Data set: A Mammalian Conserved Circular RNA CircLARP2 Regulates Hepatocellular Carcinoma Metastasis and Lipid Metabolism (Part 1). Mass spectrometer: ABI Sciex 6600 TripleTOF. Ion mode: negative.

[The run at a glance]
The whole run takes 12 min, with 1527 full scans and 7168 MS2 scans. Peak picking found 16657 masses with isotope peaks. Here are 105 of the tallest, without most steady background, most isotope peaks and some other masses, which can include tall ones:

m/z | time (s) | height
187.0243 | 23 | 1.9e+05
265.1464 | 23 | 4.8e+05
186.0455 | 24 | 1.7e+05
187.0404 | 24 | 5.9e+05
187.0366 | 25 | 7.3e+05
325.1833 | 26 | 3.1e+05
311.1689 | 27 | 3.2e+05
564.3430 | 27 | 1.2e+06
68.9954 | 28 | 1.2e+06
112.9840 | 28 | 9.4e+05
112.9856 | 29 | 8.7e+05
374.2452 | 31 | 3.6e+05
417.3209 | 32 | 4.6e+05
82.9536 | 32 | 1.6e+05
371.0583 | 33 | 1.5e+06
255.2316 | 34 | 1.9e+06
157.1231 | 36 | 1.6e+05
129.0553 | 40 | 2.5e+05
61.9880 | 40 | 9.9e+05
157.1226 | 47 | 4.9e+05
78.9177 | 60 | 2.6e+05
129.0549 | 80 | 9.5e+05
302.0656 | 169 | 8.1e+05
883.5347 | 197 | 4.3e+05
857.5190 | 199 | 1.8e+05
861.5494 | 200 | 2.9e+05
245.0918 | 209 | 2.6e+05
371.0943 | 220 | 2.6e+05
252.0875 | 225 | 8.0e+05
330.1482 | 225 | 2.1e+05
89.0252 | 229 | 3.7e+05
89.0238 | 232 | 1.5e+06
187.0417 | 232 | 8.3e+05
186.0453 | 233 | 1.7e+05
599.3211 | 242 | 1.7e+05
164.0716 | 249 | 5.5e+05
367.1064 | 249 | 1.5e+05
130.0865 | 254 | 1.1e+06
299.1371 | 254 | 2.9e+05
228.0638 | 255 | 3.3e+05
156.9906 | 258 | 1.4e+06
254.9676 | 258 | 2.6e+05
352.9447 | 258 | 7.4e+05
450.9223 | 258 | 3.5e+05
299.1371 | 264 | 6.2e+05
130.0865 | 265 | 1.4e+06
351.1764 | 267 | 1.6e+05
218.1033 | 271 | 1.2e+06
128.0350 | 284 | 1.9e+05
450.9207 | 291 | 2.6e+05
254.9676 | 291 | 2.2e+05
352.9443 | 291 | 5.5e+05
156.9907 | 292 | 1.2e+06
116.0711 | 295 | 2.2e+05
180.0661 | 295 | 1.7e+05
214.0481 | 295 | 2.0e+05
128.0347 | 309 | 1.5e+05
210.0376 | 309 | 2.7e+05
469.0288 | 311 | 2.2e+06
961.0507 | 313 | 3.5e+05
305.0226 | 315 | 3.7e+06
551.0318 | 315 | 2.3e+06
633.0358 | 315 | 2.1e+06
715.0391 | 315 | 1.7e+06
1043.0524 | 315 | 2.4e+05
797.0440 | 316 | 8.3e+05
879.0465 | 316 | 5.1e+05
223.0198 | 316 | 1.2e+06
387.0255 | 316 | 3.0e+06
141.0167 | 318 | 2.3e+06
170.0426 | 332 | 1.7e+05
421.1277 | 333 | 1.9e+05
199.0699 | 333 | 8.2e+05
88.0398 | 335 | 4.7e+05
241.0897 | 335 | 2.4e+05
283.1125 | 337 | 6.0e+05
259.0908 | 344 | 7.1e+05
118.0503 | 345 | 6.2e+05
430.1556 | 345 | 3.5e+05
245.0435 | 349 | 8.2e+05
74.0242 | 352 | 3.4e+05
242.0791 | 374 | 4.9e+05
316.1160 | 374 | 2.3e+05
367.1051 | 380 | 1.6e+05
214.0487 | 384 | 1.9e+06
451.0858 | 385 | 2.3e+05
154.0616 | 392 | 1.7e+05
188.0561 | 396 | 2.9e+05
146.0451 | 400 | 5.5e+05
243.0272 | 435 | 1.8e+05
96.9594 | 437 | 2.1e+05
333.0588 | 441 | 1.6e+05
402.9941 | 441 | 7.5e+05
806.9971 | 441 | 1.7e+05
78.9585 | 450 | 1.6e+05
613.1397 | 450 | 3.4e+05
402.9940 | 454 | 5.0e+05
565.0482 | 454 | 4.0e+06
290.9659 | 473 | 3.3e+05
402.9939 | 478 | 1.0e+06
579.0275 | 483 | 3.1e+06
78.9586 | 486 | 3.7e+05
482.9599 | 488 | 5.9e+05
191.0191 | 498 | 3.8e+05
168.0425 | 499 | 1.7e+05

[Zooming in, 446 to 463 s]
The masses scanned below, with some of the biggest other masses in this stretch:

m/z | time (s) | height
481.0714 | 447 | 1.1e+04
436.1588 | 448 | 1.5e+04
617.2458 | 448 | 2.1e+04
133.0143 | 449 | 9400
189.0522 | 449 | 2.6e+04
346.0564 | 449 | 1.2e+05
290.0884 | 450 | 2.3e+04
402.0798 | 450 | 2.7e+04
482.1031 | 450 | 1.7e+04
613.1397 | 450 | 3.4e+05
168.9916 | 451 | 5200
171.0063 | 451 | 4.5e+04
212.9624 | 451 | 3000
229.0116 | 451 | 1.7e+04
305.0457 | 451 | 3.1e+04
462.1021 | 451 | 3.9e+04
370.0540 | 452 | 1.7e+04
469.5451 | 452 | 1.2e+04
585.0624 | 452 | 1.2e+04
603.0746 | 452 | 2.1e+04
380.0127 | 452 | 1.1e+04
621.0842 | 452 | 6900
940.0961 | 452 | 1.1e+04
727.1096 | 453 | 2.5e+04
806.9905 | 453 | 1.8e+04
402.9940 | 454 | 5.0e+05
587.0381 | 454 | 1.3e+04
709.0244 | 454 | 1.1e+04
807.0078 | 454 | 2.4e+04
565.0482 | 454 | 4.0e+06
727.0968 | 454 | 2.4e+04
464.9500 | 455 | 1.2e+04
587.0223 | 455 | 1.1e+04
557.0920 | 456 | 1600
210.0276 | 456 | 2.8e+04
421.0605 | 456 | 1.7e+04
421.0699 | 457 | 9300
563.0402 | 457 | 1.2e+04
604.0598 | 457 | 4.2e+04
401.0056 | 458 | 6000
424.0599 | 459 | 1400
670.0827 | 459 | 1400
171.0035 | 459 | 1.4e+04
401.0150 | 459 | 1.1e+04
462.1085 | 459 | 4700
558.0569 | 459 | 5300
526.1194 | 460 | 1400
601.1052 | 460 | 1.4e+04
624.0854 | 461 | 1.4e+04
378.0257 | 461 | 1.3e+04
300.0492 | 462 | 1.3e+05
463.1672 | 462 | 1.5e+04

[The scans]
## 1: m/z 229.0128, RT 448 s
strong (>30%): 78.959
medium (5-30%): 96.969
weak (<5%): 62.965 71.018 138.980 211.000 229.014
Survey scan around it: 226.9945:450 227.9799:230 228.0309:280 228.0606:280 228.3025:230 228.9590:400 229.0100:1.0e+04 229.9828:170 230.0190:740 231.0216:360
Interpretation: Tentatively Ribose-5-phosphate, O=CC(O)C(O)C(O)COP(=O)(O)O (C5H11O8P, [M-H]-). Confidence 0.54.
Peak assignments:
- m/z 78.959 O3P-
- m/z 96.969 H2O4P-
- m/z 229.014 precursor
Chance of each structure for C5H11O8P [M-H]-:
- Ribose-5-phosphate, O=CC(O)C(O)C(O)COP(=O)(O)O, p=0.54
- Ribose 5-phosphate, O=P(O)(O)OCC1OC(O)C(O)C1O, p=0.08
- ribose 1-phosphate, O=P(O)(O)OC1OC(CO)C(O)C1O, p=0.06
- other, p=0.32

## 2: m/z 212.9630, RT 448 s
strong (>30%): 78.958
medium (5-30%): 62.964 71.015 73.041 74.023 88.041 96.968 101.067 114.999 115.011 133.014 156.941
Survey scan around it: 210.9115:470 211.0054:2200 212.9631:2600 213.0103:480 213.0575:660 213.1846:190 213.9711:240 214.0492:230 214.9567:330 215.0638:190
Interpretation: Reads as inorganic or metal-containing ion. A better scan would help confirm this. Confidence 0.78.

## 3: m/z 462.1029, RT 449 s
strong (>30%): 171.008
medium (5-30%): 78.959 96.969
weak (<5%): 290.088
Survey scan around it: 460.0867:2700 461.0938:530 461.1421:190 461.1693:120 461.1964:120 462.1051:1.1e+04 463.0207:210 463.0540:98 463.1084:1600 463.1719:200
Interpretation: Ion C14H25NO14P-, likely [M-H]- of C14H26NO14P; structure open. Confidence 0.86.
Peak assignments:
- m/z 78.959 O3P-
- m/z 96.969 H2O4P-
Chance of each structure for C14H26NO14P [M-H]-:
- CC(=O)NC1C(O)CC(OP(=O)(O)OCC(O)CO)(C(=O)O)OC1C(O)C(O)CO (in silico), p=0.17
- other, p=0.83

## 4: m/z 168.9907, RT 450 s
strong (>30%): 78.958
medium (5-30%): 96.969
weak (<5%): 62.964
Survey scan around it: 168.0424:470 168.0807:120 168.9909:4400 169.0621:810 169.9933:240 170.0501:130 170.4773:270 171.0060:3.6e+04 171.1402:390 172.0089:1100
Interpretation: Tentatively Glyceraldehyde 3-phosphate, O=CC(O)COP(=O)(O)O (C3H7O6P, [M-H]-). Confidence 0.51.
Peak assignments:
- m/z 78.958 O3P-
- m/z 96.969 H2O4P-
Chance of each structure for C3H7O6P [M-H]-:
- Glyceraldehyde 3-phosphate, O=CC(O)COP(=O)(O)O, p=0.51
- 2-phosphonooxypropanoic acid, CC(OP(=O)(O)O)C(=O)O, p=0.05
- Glyceraldehyde 2-Phosphate, O=CC(CO)OP(=O)(O)O, p=0.03
- other, p=0.41

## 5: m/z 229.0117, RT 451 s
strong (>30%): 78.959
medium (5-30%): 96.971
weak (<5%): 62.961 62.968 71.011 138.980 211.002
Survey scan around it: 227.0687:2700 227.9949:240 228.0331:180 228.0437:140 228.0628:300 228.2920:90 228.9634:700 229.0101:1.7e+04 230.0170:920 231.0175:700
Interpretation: Elutes with scan 4, and together they fit one molecule, C3H7O6P, as [M-H]- there and [M+CH3COO]- here. That would make the ion C5H10O8P-.
Peak assignments:
- m/z 78.959 O3P-
- m/z 96.971 H2O4P-
- m/z 138.980 C2H4O5P-

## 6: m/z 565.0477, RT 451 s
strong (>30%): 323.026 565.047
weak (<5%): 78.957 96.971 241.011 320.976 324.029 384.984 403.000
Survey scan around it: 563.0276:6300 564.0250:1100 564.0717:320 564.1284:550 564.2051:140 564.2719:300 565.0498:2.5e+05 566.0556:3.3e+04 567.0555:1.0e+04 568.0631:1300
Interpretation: Uridine diphosphate glucose, C15H24N2O17P2, [M-H]-, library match (level 2). SMILES O=c1ccn(C2OC(COP(=O)(O)OP(=O)(O)OC3OC(CO)C(O)C(O)C3O)C(O)C2O)c(=O)[nH]1 Stereochemistry is not determined.
Peak assignments:
- m/z 96.971 H2O4P-
- m/z 384.984 C9H11N2O11P2-
- m/z 565.047 precursor

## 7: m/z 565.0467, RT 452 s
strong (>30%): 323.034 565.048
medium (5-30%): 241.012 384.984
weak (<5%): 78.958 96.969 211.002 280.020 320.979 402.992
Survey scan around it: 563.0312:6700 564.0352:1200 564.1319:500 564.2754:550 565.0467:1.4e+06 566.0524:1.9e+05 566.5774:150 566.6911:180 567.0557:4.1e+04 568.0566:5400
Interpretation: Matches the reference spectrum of Uridine diphosphate glucose. Formula C15H24N2O17P2, ion [M-H]-, structure O=c1ccn(C2OC(COP(=O)(O)OP(=O)(O)OC3OC(CO)C(O)C(O)C3O)C(O)C2O)c(=O)[nH]1. Regioisomers cannot be ruled out by MS2.
Peak assignments:
- m/z 78.958 O3P-
- m/z 96.969 H2O4P-
- m/z 384.984 C9H11N2O11P2-
- m/z 565.048 precursor

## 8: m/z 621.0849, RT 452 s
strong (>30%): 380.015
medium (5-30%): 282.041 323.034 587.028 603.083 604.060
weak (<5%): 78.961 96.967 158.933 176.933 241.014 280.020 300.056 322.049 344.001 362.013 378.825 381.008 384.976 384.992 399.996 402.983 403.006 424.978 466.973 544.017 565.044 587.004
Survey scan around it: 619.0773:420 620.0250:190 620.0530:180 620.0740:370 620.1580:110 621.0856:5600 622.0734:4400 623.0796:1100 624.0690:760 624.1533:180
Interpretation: Tentative composition C17H27N4O17P2-. Confidence 0.66.
Peak assignments:
- m/z 604.060 C17H24N3O17P2-

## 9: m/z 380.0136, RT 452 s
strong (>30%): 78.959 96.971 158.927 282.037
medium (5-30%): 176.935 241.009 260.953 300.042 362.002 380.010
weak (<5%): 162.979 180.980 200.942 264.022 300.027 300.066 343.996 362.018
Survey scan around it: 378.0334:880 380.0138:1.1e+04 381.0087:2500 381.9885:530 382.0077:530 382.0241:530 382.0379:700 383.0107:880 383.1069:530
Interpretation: Comes out with scan 8, which has this ion among its fragments, so it may be a piece formed before the scan. From this scan alone: The ion is C8H16NO12P2-. Confidence 0.98. Class: Organooxygen compounds.
Peak assignments:
- m/z 78.959 O3P-
- m/z 96.971 H2O4P-
- m/z 282.037 C8H13NO8P-
- m/z 362.002 C8H14NO11P2-

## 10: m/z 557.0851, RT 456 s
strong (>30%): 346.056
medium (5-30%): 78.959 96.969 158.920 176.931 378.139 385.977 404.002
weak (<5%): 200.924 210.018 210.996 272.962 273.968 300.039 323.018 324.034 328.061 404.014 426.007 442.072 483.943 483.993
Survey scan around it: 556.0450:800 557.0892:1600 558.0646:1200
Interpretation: Tentative composition C15H23N6O13P2-. Confidence 0.51.
Peak assignments:
- m/z 78.959 O3P-
- m/z 96.969 H2O4P-
Chance of each structure for C15H24N6O13P2 [M-H]-:
- Nc1ncnc2c1ncn2C1OC(COP(=O)(O)OP(=O)(O)OCC2OC(N)C(O)C2O)C(O)C1O, p=0.35
- NCC(=O)C(O)C(O)COP(=O)(O)OP(=O)(O)OCC1OC(n2cnc3c(N)ncnc32)C(O)C1O, p=0.08
- Nc1ncnc2c1ncn2C1OC(COP(=O)(O)OP(=O)(O)OCC2OC(O)C(N)C2O)C(O)C1O, p=0.04
- other, p=0.53

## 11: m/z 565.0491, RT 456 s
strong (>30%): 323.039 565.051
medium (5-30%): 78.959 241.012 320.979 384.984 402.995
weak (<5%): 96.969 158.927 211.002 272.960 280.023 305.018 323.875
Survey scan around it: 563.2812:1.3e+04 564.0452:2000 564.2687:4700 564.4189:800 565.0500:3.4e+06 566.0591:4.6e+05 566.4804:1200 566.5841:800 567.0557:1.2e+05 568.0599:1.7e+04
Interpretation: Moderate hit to Uridine diphosphate glucose, O=c1ccn(C2OC(COP(=O)(O)OP(=O)(O)OC3OC(CO)C(O)C(O)C3O)C(O)C2O)c(=O)[nH]1; C15H24N2O17P2 as [M-H]-. The formula is firmer than the structure.
Peak assignments:
- m/z 78.959 O3P-
- m/z 96.969 H2O4P-
- m/z 565.051 precursor

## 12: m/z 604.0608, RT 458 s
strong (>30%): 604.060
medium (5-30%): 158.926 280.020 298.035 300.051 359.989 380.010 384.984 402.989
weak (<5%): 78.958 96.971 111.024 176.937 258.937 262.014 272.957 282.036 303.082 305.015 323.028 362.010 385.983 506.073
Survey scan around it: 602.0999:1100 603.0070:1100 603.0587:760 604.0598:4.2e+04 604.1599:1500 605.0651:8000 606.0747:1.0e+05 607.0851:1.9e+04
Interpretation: Ion C17H24N3O17P2-, likely [M-H]- of C17H25N3O17P2; structure open. Confidence 0.96.
Peak assignments:
- m/z 78.958 O3P-
- m/z 96.971 H2O4P-
- m/z 604.060 precursor
Chance of each structure for C17H25N3O17P2 [M-H]-:
- CC(=O)NC1C(OP(=O)(O)OP(=O)(O)OCC2OC(n3ccc(=O)[nH]c3=O)C(O)C2O)OC(CO)C(=O)C1O (in silico), p=0.20
- other, p=0.80

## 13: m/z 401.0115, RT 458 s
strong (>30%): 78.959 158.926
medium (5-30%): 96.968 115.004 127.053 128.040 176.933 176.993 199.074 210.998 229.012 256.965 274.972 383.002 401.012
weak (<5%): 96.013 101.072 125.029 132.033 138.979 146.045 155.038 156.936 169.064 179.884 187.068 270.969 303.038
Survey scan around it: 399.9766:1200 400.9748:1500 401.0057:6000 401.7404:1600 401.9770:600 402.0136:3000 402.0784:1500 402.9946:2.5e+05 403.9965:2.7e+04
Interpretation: Reads as inorganic or metal-containing ion. A better scan would help confirm this. Confidence 0.78.

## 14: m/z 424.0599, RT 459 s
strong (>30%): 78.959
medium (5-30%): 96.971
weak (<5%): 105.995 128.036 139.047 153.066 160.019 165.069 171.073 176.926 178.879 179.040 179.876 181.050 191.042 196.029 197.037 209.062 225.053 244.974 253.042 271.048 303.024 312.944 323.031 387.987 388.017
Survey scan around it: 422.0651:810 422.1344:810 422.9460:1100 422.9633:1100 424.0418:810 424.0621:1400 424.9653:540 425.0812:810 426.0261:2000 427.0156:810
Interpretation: Ranked ion formulas (unconfirmed): C14H19ClN3O8S- 0.12. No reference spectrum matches.

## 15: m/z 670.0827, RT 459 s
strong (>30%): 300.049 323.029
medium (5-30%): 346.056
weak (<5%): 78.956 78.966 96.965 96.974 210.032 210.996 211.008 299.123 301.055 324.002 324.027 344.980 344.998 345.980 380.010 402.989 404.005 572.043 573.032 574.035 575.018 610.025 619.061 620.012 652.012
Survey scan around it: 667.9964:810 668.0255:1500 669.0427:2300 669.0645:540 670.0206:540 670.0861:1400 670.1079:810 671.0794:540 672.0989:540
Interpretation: Ranked ion formulas (unconfirmed): C26H25NO18P- 0.12. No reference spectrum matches.

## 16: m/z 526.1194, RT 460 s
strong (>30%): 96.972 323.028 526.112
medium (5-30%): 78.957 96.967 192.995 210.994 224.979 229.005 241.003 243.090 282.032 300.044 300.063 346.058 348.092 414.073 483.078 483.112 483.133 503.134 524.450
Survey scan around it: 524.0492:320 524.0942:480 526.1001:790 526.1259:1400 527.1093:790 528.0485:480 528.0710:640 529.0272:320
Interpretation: Mass differences fit HNCO to 483.112, C6H12O6 to 346.058. No formula scored well. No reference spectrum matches.

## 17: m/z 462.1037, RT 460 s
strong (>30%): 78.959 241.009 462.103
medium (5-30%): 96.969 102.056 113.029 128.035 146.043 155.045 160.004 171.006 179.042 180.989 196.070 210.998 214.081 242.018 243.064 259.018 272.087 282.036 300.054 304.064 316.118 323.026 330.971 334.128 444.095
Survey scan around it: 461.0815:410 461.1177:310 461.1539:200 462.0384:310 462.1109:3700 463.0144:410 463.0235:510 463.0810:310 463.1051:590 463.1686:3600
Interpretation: Tentative composition C14H25NO14P-. Confidence 0.58.
Peak assignments:
- m/z 78.959 O3P-
- m/z 96.969 H2O4P-
- m/z 102.056 C4H8NO2-
- m/z 128.035 C5H6NO3-
- m/z 171.006 C3H8O6P-
- m/z 180.989 C4H6O6P-
- m/z 282.036 C8H13NO8P-
- m/z 316.118 C10H23NO8P-
- m/z 330.971 C7H8O13P-
- m/z 462.103 precursor
Chance of each structure for C14H26NO14P [M-H]-:
- 6-(N-acetyl-glucosaminyl-1-phosphono)-mannose, CC(=O)NC1C(OP(=O)(O)OCC2OC(O)C(O)C(O)C2O)OC(CO)C(O)C1O, p=0.14
- CC(=O)NC1C(OC2C(O)C(O)C(O)C(OP(=O)(O)O)C2O)OC(CO)C(O)C1O, p=0.10
- beta-Galp6P-(1->4)-GlcpNAc, CC(=O)NC1C(O)OC(CO)C(OC2OC(COP(=O)(O)O)C(O)C(O)C2O)C1O, p=0.05
- other, p=0.71

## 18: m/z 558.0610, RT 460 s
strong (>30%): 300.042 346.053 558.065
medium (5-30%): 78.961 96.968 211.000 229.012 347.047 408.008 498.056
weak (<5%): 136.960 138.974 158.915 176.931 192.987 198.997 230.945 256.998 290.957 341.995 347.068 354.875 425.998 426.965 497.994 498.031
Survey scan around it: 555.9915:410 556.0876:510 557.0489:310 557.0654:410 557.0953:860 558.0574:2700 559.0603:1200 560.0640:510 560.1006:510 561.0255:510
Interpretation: [M-H]- of C15H23N5O14P2. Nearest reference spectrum Adenosine 5'-diphosphoribose, Nc1ncnc2c1ncn2C1OC(COP(=O)(O)OP(=O)(O)OCC2OC(O)C(O)C2O)C(O)C1O; the fit is partial, so an isomer is as likely. The isomer Nc1ncnc2c1ncn2C1OC(COP(=O)(O)OP(=O)(O)OCC(O)C(O)C(O)C=O)C(O)C1O fits about as well.

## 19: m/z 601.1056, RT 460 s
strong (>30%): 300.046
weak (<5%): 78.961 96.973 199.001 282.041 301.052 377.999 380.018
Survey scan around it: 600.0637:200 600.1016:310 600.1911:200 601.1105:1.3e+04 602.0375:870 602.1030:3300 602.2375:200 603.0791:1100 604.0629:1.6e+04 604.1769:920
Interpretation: The ion is C16H31N2O18P2-.

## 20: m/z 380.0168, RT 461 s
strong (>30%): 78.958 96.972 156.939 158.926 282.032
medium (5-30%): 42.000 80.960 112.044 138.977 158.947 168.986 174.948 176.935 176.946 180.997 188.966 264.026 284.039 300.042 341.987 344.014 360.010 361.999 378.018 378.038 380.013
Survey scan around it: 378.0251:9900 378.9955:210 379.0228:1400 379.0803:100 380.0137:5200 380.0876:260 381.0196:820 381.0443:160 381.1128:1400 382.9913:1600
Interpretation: Elutes with scan 8, whose fragments include this mass, so it may be a piece broken off in the ion source. From this scan alone: The ion is C8H16NO12P2-. A better scan would help confirm this. Some main peaks are unassigned, so the spectrum may be mixed.

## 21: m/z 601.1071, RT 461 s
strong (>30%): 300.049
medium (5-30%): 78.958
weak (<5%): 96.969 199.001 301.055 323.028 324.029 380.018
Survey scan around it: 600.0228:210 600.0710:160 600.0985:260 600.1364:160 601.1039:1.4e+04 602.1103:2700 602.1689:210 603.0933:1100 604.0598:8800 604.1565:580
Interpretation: The ion is C16H31N2O18P2-. Confidence 0.98.
Peak assignments:
- m/z 78.958 O3P-

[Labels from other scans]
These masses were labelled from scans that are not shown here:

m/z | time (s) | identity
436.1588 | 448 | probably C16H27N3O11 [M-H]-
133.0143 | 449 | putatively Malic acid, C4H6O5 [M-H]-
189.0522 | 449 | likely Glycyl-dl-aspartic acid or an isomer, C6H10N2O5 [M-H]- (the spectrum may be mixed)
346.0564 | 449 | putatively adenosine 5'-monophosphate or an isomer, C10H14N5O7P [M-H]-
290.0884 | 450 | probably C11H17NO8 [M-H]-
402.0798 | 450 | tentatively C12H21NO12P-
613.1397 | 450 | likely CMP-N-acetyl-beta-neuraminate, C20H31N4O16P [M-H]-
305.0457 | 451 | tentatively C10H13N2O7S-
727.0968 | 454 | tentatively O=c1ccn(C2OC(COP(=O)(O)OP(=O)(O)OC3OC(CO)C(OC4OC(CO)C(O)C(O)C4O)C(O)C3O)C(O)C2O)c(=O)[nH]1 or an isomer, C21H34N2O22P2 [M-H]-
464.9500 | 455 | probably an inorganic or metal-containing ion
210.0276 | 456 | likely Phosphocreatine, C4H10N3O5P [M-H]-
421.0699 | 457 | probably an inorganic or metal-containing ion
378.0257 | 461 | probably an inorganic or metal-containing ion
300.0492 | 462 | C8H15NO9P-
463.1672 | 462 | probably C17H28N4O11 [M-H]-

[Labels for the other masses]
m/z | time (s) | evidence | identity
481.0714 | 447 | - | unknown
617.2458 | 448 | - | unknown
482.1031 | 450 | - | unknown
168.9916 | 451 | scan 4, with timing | tentatively Glyceraldehyde 3-phosphate, C3H7O6P [M-H]-, though it may just be [M+Cl]- of the molecule that gives 133.0143 (putatively Malic acid)
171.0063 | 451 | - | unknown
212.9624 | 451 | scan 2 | probably an inorganic or metal-containing ion
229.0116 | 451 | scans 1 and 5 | tentatively Ribose-5-phosphate, C5H11O8P [M-H]-
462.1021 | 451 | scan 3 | probably C14H26NO14P [M-H]-
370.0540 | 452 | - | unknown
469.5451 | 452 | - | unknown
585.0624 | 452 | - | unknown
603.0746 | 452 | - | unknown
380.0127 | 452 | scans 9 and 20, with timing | C8H16NO12P2-, probably an in-source fragment of the molecule that gives 621.0842 (tentatively C17H27N4O17P2-)
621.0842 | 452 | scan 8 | tentatively C17H27N4O17P2-
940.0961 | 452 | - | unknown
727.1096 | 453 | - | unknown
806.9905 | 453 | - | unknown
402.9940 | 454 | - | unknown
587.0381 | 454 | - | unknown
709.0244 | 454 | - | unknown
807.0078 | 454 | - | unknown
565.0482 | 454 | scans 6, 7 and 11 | putatively Uridine diphosphate glucose or an isomer, C15H24N2O17P2 [M-H]-
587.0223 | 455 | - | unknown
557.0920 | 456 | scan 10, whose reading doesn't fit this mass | unknown
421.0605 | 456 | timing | probably [2M-H]- of the molecule that gives 210.0276 (likely Phosphocreatine)
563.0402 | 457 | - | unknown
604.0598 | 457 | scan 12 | probably C17H25N3O17P2 [M-H]-
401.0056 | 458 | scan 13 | probably an inorganic or metal-containing ion
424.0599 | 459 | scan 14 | unknown
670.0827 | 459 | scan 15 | unknown
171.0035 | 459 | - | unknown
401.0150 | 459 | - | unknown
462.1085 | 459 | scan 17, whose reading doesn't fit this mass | unknown
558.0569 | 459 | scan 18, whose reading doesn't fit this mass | unknown
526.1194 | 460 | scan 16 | unknown
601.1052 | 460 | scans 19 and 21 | probably C16H31N2O18P2-
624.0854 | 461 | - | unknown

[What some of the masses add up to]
- At 456 s, 2 masses probably come from one molecule, likely Phosphocreatine (C4H10N3O5P): 210.0276 [M-H]- and 421.0605 [2M-H]-.